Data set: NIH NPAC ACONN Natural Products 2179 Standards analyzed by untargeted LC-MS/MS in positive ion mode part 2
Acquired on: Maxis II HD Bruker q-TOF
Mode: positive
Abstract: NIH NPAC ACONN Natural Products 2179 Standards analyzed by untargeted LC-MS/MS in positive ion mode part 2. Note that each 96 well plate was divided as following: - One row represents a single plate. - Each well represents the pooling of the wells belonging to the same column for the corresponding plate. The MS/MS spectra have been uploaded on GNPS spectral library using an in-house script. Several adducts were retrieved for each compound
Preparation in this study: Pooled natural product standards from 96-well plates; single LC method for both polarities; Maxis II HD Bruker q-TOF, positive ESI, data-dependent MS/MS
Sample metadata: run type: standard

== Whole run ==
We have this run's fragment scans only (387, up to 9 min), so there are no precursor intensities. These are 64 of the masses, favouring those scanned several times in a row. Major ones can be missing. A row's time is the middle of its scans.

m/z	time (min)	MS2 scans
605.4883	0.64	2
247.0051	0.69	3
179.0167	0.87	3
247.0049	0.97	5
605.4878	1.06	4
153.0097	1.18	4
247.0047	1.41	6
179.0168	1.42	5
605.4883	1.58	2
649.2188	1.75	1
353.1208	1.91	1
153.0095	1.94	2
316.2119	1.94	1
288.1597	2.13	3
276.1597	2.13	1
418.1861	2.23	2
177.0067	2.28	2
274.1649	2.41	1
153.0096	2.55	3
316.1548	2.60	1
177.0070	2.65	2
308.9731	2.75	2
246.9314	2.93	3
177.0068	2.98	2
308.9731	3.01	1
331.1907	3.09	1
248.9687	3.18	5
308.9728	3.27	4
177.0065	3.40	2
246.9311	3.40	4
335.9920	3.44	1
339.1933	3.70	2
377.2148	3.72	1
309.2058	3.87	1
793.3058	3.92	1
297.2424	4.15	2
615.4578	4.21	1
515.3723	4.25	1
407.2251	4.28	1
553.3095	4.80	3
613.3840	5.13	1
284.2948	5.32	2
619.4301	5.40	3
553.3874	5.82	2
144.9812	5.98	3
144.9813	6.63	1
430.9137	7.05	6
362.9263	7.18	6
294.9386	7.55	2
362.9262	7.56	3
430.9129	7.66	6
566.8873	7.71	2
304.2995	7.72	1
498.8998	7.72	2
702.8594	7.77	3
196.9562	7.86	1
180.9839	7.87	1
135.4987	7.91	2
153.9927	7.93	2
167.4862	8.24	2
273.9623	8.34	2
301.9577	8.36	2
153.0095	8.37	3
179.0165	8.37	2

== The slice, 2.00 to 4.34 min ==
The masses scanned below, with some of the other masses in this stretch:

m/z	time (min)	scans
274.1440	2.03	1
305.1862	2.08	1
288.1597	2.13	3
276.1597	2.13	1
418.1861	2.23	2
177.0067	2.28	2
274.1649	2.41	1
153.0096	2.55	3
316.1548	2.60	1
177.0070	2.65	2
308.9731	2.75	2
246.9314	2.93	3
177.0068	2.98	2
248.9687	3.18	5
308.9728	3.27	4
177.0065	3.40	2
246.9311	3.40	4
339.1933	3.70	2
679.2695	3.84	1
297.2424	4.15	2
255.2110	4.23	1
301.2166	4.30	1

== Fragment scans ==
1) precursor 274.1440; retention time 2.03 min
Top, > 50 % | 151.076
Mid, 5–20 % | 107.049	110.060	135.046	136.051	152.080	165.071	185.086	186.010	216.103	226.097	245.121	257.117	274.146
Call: Composition C16H20NO3+; not identified further. Estimated probability 0.95.

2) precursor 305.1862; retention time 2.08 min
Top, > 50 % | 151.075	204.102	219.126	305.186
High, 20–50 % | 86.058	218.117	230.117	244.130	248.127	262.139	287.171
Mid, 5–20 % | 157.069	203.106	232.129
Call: Composition C17H25N2O3+; not identified further. Estimated probability 0.96.

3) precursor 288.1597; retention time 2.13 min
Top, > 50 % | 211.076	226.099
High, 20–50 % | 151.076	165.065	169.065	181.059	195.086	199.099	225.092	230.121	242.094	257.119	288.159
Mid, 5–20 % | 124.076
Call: Composition C17H22NO3+; not identified further. Estimated probability 0.93.
Structure candidates for C17H21NO3 [M+H]+, most likely first:
- Dihydromorphine, CN1CCC23c4c5ccc(O)c4OC2C(O)CCC3C1C5: 20%
- galanthamine, COc1ccc2c3c1OC1CC(O)C=CC31CCN(C)C2: 5%
- Mesembrenone, COc1ccc(C23C=CC(=O)CC2N(C)CC3)cc1OC: 5%
- other: 70%

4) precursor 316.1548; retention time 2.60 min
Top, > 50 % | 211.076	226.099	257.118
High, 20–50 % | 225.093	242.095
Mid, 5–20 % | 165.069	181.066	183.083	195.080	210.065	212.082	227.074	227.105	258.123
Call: Composition C18H22NO4+; not identified further. Estimated probability 0.97.

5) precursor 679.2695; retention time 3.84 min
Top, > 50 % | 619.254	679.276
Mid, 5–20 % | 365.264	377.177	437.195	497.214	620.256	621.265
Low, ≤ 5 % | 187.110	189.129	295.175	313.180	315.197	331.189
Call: Likely formula C35H44O12 ([M+Na]+, ion C35H44NaO12+). Estimated probability 0.92.

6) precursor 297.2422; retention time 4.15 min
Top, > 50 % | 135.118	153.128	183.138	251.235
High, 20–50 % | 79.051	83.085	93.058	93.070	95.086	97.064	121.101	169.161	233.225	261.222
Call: Composition C18H33O3+; not identified further. Estimated probability 0.99.

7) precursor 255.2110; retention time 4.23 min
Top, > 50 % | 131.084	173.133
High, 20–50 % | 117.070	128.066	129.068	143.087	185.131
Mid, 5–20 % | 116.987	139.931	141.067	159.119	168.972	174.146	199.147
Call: Composition C19H27+; not identified further. Estimated probability 0.99.
Structure candidates, most likely first:
- 18-Norabieta-8,11,13-trien-4-ol, CC(C)c1ccc2c(c1)CCC1C(C)(O)CCCC21C as [M+H-H2O]+: 30%
- CC1=CCCC2(C)c3ccc(C(C)C)cc3CCC12 as [M+H]+ (in silico): 6%
- CC1=CCC2(C)c3ccc(C(C)C)cc3CCC2C1 as [M+H]+: 4%
- other: 60%

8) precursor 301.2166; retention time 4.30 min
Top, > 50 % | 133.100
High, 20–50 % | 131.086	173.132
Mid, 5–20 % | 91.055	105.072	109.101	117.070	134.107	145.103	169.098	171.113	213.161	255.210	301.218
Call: Composition C20H29O2+; not identified further. Estimated probability 1.00.

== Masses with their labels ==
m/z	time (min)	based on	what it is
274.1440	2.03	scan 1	C16H20NO3+
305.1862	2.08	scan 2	C17H25N2O3+
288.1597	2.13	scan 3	C17H22NO3+
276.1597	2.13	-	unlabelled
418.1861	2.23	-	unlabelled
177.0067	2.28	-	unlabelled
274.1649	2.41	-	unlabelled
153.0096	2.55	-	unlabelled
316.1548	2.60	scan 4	C18H22NO4+
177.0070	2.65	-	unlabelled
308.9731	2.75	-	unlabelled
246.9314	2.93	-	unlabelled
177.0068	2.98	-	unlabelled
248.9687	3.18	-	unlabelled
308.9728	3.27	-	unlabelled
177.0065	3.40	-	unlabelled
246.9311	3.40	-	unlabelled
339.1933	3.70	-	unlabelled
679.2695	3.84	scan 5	probably C35H44O12 [M+Na]+
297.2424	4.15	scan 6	C18H33O3+
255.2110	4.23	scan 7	C19H27+
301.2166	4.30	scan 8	C20H29O2+